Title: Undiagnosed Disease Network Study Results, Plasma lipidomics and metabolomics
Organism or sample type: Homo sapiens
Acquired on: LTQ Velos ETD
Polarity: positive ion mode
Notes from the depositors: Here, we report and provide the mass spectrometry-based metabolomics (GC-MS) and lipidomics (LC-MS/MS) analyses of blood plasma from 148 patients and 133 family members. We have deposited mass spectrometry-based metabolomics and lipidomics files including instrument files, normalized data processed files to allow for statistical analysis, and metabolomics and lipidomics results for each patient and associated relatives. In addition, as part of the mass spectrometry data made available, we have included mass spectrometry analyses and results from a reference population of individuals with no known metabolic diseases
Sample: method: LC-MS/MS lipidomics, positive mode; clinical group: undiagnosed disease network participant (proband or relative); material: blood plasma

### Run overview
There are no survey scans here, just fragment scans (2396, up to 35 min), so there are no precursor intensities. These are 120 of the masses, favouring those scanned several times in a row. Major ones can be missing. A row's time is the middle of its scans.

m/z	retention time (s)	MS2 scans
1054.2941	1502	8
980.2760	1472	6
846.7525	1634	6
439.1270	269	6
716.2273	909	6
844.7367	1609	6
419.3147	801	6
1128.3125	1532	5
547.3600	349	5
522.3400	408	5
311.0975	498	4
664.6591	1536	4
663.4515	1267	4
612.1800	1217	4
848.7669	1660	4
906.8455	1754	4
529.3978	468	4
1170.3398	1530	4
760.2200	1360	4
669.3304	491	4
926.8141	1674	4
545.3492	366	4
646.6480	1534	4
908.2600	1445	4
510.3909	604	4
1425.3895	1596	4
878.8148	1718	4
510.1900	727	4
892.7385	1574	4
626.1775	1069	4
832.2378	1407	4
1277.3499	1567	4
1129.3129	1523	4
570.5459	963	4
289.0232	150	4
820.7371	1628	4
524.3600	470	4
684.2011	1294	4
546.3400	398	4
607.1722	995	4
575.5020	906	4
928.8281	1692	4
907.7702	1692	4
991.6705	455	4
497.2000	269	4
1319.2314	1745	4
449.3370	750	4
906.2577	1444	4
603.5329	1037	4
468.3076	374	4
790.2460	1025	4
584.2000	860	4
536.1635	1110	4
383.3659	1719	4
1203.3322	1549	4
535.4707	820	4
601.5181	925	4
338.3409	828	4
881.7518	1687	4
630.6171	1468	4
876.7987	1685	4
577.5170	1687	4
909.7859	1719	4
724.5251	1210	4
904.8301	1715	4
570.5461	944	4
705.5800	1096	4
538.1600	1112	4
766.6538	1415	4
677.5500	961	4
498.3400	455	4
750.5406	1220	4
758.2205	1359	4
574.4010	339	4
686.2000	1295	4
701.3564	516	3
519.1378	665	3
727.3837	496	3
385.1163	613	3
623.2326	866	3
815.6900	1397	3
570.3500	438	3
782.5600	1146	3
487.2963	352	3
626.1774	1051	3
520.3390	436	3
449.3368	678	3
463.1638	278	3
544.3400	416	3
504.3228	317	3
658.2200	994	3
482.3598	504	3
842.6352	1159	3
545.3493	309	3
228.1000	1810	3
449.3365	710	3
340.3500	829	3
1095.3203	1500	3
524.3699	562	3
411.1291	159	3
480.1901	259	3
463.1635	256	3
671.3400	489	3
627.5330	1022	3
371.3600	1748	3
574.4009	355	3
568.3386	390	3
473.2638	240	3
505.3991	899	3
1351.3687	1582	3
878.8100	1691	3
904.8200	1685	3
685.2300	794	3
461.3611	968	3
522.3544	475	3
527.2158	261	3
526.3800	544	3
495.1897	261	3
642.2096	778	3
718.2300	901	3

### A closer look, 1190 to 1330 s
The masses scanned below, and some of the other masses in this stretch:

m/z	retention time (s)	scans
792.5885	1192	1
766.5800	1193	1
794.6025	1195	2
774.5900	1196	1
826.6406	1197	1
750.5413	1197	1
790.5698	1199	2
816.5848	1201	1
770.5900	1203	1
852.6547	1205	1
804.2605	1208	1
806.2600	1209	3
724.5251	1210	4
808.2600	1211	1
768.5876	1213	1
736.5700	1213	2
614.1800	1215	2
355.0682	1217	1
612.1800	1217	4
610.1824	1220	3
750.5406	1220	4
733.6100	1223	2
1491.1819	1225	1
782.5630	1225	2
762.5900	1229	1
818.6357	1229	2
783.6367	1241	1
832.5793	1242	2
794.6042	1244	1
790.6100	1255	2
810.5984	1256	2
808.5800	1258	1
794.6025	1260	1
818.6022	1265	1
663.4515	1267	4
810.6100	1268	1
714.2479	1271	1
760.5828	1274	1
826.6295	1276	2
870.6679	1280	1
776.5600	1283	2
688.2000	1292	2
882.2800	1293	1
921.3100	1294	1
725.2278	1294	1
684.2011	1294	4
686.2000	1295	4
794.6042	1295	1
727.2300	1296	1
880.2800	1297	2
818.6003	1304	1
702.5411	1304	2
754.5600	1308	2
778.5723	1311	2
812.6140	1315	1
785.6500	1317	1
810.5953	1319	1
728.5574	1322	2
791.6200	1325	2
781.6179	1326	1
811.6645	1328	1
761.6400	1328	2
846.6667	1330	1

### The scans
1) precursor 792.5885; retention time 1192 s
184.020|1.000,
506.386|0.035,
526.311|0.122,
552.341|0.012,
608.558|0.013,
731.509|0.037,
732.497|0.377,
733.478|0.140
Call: Ion formula probably C46H83NO7P+. This scan alone may not settle the call. Some main peaks are unassigned, so the spectrum may be mixed.

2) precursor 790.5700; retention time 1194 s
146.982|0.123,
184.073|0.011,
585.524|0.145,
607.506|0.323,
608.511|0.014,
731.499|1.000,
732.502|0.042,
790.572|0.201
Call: C44H82NNaO7P+; most likely C44H82NO7P as [M+Na]+. No structure assigned. Likely class: Glycerophospholipids.
Fragment ions:
- m/z 146.982 C2H5NaO4P+
- m/z 585.524 C39H69O3+
- m/z 731.499 C41H73NaO7P+ loss of C3H9N
- m/z 790.572 precursor

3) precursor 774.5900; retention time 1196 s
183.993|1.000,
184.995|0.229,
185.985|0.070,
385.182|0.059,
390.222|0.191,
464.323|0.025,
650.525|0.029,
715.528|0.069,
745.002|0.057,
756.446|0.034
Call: Ion formula probably C46H80NO8+. This scan alone may not settle the call. Some main peaks are unassigned, so the spectrum may be mixed.

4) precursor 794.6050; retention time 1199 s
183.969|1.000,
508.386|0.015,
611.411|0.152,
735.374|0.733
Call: Ion formula probably C46H85NO7P+. This scan alone may not settle the call. Some main peaks are unassigned, so the spectrum may be mixed.

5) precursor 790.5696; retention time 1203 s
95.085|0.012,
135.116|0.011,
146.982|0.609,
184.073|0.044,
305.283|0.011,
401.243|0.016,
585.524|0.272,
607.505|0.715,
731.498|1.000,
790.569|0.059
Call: C44H82NNaO7P+; most likely C44H82NO7P as [M+Na]+. No structure assigned. Likely class: Glycerophospholipids.
Fragment ions:
- m/z 146.982 C2H5NaO4P+
- m/z 585.524 C39H69O3+
- m/z 731.498 C41H73NaO7P+ loss of C3H9N
- m/z 790.569 precursor

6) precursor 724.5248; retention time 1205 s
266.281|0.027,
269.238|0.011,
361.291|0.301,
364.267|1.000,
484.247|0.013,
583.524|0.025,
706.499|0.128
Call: Ion formula probably C41H75NO7P+.

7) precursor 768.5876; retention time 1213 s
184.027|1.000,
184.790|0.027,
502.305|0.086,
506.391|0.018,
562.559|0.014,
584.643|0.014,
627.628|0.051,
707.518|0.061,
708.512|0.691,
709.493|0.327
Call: Ion formula probably C44H83NO7P+. This scan alone may not settle the call.

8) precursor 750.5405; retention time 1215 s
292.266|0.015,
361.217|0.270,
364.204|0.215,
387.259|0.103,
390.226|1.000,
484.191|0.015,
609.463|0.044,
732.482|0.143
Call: Ion formula probably C43H77NO7P+. This scan alone may not settle the call.

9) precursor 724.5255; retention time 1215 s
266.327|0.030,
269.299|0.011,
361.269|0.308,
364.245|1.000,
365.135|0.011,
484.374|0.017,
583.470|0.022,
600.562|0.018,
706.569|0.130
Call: Ion formula probably C41H75NO7P+.

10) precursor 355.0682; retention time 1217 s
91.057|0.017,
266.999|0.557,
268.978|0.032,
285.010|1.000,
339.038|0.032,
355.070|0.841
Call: Reads as siloxane background ion.

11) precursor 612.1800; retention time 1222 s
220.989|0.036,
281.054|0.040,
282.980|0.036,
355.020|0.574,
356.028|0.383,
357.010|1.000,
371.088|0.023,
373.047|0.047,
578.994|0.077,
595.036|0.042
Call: Reads as siloxane background ion. This scan alone may not settle the call.

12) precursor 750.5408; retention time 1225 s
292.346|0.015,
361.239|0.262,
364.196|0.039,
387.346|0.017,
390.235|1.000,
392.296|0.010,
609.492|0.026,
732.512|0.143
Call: Ion formula probably C43H77NO7P+. This scan alone may not settle the call.

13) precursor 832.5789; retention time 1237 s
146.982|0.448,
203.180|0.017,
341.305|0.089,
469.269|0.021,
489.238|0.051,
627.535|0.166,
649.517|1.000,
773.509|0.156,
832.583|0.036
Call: Tentatively the lipid PC 38:4 (C46H84NO8P, [M+Na]+).
Fragment ions:
- m/z 146.982 C2H5NaO4P+
- m/z 341.305 C21H41O3+
- m/z 489.238 C25H39NaO6P+
- m/z 627.535 C41H71O4+
- m/z 773.509 C43H75NaO8P+ loss of C3H9N
- m/z 832.583 precursor

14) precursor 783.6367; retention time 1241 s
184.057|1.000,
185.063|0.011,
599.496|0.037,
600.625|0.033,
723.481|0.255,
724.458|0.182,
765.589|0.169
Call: Ion formula probably C45H88N2O6P+. This scan alone may not settle the call. Some main peaks are unassigned, so the spectrum may be mixed.

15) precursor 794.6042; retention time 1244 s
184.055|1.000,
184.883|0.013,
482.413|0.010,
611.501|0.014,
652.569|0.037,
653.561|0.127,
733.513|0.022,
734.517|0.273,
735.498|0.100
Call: Ion formula probably C46H85NO7P+. This scan alone may not settle the call. Some main peaks are unassigned, so the spectrum may be mixed.

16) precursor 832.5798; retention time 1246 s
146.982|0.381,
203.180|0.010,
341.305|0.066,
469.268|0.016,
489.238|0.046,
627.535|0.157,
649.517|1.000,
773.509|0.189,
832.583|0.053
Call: Tentatively the lipid PC 38:4 (C46H84NO8P, [M+Na]+).
Fragment ions:
- m/z 146.982 C2H5NaO4P+
- m/z 341.305 C21H41O3+
- m/z 489.238 C25H39NaO6P+
- m/z 773.509 C43H75NaO8P+ loss of C3H9N
- m/z 832.583 precursor

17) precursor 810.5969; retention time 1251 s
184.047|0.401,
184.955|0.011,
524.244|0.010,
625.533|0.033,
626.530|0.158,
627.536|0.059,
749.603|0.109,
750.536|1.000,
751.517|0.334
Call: Ion formula probably C46H85NO8P+. This scan alone may not settle the call.

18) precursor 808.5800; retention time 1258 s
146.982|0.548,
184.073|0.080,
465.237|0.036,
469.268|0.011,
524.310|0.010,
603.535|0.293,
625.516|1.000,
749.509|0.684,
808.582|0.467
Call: Ion formula probably C44H84NNaO8P+. Likely class: Glycerophospholipids.
Fragment ions:
- m/z 146.982 C2H5NaO4P+
- m/z 603.535 C39H71O4+
- m/z 749.509 C41H75NaO8P+ loss of C3H9N
- m/z 808.582 precursor

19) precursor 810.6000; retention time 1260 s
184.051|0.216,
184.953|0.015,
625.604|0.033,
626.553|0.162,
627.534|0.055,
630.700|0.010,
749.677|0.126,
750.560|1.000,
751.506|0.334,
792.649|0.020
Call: Ion formula probably C46H85NO8P+. This scan alone may not settle the call.

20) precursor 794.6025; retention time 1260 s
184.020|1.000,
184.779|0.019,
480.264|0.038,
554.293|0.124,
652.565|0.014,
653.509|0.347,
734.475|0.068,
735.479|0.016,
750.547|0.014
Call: Ion formula probably C46H85NO7P+. This scan alone may not settle the call. Some main peaks are unassigned, so the spectrum may be mixed.

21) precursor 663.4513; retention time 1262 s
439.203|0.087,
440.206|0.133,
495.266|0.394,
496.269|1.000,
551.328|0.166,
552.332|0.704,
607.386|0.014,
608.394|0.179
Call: [M+H]+ of C42H63O4P, probably Tris(2,4-di-tert-butylphenyl)phosphate, CC(C)(C)c1ccc(OP(=O)(Oc2ccc(C(C)(C)C)cc2C(C)(C)C)Oc2ccc(C(C)(C)C)cc2C(C)(C)C)c(C(C)(C)C)c1.

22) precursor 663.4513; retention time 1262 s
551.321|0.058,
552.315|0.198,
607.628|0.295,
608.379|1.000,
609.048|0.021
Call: Composition C42H64O4P+; not identified further. This scan alone may not settle the call. Some main peaks are unassigned, so the spectrum may be mixed.

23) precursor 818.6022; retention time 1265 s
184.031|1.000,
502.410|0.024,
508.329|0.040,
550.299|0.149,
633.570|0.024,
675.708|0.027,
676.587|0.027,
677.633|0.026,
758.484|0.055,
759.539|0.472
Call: Likely the lipid PC O-40:7 (C48H84NO7P, [M+H]+). This scan alone may not settle the call.

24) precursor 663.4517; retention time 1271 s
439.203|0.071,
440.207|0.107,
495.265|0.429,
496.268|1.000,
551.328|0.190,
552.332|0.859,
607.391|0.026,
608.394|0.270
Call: [M+H]+ of C42H63O4P, probably Tris(2,4-di-tert-butylphenyl)phosphate, CC(C)(C)c1ccc(OP(=O)(Oc2ccc(C(C)(C)C)cc2C(C)(C)C)Oc2ccc(C(C)(C)C)cc2C(C)(C)C)c(C(C)(C)C)c1.

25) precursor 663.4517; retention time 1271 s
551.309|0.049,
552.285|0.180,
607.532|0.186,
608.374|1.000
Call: Composition C42H64O4P+; not identified further. This scan alone may not settle the call. Some main peaks are unassigned, so the spectrum may be mixed.

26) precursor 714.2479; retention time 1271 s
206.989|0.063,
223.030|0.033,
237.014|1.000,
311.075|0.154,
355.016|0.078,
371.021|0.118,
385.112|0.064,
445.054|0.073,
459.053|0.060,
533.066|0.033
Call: Ranked ion formulas (unconfirmed): C30H46NNaO15P+ 0.15. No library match.

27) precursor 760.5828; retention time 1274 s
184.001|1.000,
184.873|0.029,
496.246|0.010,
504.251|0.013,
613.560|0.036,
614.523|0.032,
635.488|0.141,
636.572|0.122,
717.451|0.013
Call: Ion formula probably C42H83NO8P+. This scan alone may not settle the call.

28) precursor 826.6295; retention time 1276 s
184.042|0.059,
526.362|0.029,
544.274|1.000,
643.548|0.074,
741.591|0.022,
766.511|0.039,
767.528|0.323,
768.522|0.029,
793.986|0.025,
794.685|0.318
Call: Composition C47H89NO8P+; not identified further. This scan alone may not settle the call. Some main peaks are unassigned, so the spectrum may be mixed.

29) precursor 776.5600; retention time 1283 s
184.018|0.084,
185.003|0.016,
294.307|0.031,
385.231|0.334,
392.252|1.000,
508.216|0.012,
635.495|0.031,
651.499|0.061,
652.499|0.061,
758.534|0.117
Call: Composition C45H79NO7P+; not identified further. This scan alone may not settle the call.

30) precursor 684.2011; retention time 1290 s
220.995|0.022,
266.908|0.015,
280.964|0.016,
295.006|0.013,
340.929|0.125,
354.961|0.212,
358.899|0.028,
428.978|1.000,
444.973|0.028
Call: Reads as siloxane background ion. This scan alone may not settle the call.

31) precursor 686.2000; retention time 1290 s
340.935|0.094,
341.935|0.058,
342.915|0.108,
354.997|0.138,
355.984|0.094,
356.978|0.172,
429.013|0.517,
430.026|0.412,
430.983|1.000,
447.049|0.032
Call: Reads as siloxane background ion. This scan alone may not settle the call.

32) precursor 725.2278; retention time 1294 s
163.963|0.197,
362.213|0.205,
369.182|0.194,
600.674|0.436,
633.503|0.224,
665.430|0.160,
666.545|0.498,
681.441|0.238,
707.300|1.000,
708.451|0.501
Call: Ion formula probably C33H41O18+. This scan alone may not settle the call. Some main peaks are unassigned, so the spectrum may be mixed.

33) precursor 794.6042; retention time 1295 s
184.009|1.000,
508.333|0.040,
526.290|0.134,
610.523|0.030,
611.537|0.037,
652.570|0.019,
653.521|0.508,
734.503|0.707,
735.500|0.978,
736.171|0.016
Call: Composition C44H86NNaO7P+; not identified further. This scan alone may not settle the call. Some main peaks are unassigned, so the spectrum may be mixed.

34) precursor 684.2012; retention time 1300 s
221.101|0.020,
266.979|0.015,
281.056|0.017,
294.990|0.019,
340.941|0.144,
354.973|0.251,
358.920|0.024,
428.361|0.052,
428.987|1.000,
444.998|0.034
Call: Reads as siloxane background ion. This scan alone may not settle the call.

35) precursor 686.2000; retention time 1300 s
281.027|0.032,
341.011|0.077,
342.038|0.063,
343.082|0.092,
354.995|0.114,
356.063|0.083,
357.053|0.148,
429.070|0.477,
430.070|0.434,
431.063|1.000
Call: Reads as siloxane background ion. This scan alone may not settle the call.

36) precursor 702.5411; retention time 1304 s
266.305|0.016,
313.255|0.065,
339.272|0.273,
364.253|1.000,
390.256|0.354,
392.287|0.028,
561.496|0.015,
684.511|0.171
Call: Ion formula probably C39H77NO7P+. Likely class: Glycerophospholipids. This scan alone may not settle the call.
Fragment ions:
- m/z 684.511 C39H73O7P+•

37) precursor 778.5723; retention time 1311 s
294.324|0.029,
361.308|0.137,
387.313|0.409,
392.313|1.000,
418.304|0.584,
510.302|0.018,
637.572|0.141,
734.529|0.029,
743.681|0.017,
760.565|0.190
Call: Composition C45H81NO7P+; not identified further. This scan alone may not settle the call.

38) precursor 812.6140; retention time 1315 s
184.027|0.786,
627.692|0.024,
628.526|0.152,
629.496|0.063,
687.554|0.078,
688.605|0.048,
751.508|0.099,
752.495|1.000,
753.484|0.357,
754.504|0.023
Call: Ion formula probably C46H87NO8P+. This scan alone may not settle the call. Some main peaks are unassigned, so the spectrum may be mixed.

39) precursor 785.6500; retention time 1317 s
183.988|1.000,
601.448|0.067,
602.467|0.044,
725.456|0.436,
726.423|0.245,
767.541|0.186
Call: Ion formula probably C45H90N2O6P+. This scan alone may not settle the call.

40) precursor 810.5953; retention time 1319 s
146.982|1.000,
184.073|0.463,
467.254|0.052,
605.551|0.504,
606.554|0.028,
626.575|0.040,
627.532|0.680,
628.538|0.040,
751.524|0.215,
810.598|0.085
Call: Composition C44H86NNaO8P+; not identified further. This scan alone may not settle the call.
Fragment ions:
- m/z 146.982 C2H5NaO4P+
- m/z 467.254 C23H41NaO6P+
- m/z 605.551 C39H73O4+
- m/z 751.524 C41H77NaO8P+ loss of C3H9N
- m/z 810.598 precursor

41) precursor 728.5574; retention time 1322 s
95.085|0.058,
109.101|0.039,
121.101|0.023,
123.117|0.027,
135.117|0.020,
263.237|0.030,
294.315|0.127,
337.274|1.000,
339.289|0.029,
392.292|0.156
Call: Composition C41H79NO7P+; not identified further. Likely class: Glycerophospholipids.
Fragment ions:
- m/z 95.085 C7H11+
- m/z 294.315 C20H40N+
- m/z 337.274 C21H37O3+
- m/z 392.292 C20H43NO4P+

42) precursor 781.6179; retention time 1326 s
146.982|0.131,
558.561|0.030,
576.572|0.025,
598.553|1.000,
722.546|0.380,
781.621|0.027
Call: C43H87N2NaO6P+; most likely C43H87N2O6P as [M+Na]+. No structure assigned. Likely class: Sphingolipids.
Fragment ions:
- m/z 146.982 C2H5NaO4P+
- m/z 722.546 C40H78NNaO6P+ loss of C3H9N
- m/z 781.621 precursor

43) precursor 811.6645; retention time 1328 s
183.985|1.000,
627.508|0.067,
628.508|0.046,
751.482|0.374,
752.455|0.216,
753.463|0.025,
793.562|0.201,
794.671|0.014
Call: Ion formula probably C47H92N2O6P+. This scan alone may not settle the call. Some main peaks are unassigned, so the spectrum may be mixed.

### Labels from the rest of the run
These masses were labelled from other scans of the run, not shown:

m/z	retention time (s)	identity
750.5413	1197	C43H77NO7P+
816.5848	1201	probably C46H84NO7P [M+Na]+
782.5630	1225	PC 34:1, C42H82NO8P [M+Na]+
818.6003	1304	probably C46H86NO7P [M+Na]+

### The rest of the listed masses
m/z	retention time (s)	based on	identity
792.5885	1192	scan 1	tentatively C46H83NO7P+ (the spectrum may be mixed)
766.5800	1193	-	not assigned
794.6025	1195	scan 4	tentatively C46H85NO7P+ (the spectrum may be mixed)
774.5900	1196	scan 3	tentatively C46H80NO8+ (the spectrum may be mixed)
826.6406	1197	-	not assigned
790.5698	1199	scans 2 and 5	probably C44H82NO7P [M+Na]+
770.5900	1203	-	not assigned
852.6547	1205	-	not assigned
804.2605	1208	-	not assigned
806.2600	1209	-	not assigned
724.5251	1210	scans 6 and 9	tentatively C41H75NO7P+
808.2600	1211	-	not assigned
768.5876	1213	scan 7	tentatively C44H83NO7P+
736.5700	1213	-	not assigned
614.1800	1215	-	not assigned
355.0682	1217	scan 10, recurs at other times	probably a siloxane background ion (perhaps background, or a peak's tail)
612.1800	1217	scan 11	probably a siloxane background ion
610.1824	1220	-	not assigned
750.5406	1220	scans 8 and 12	tentatively C43H77NO7P+
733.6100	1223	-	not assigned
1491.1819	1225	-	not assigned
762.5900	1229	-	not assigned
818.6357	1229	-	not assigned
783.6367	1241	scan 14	tentatively C45H88N2O6P+ (the spectrum may be mixed)
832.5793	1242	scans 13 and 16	tentatively PC 38:4, C46H84NO8P [M+Na]+
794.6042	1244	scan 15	tentatively C46H85NO7P+ (the spectrum may be mixed)
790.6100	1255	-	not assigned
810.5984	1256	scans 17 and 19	tentatively C46H85NO8P+
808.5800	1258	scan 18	tentatively C44H84NNaO8P+
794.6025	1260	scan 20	tentatively C46H85NO7P+ (the spectrum may be mixed)
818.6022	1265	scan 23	likely PC O-40:7, C48H84NO7P [M+H]+
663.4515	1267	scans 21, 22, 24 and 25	likely Tris(2,4-di-tert-butylphenyl)phosphate, C42H63O4P [M+H]+, usually a lab contaminant
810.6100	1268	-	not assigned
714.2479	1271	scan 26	not assigned
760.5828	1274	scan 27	tentatively C42H83NO8P+
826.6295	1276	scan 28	probably C47H89NO8P+ (the spectrum may be mixed)
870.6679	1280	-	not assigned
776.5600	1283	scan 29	probably C45H79NO7P+
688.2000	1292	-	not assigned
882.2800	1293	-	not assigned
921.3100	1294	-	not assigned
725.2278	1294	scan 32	tentatively C33H41O18+ (the spectrum may be mixed)
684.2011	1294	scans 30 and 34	probably a siloxane background ion
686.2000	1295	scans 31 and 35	probably a siloxane background ion
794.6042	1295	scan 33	probably C44H86NNaO7P+ (the spectrum may be mixed)
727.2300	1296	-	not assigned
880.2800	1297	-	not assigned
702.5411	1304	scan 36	tentatively C39H77NO7P+
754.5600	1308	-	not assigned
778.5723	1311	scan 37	probably C45H81NO7P+
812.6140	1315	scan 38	tentatively C46H87NO8P+ (the spectrum may be mixed)
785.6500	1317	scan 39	tentatively C45H90N2O6P+
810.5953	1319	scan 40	probably C44H86NNaO8P+
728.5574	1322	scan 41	C41H79NO7P+
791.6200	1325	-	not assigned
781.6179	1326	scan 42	probably C43H87N2O6P [M+Na]+
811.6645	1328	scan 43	tentatively C47H92N2O6P+ (the spectrum may be mixed)
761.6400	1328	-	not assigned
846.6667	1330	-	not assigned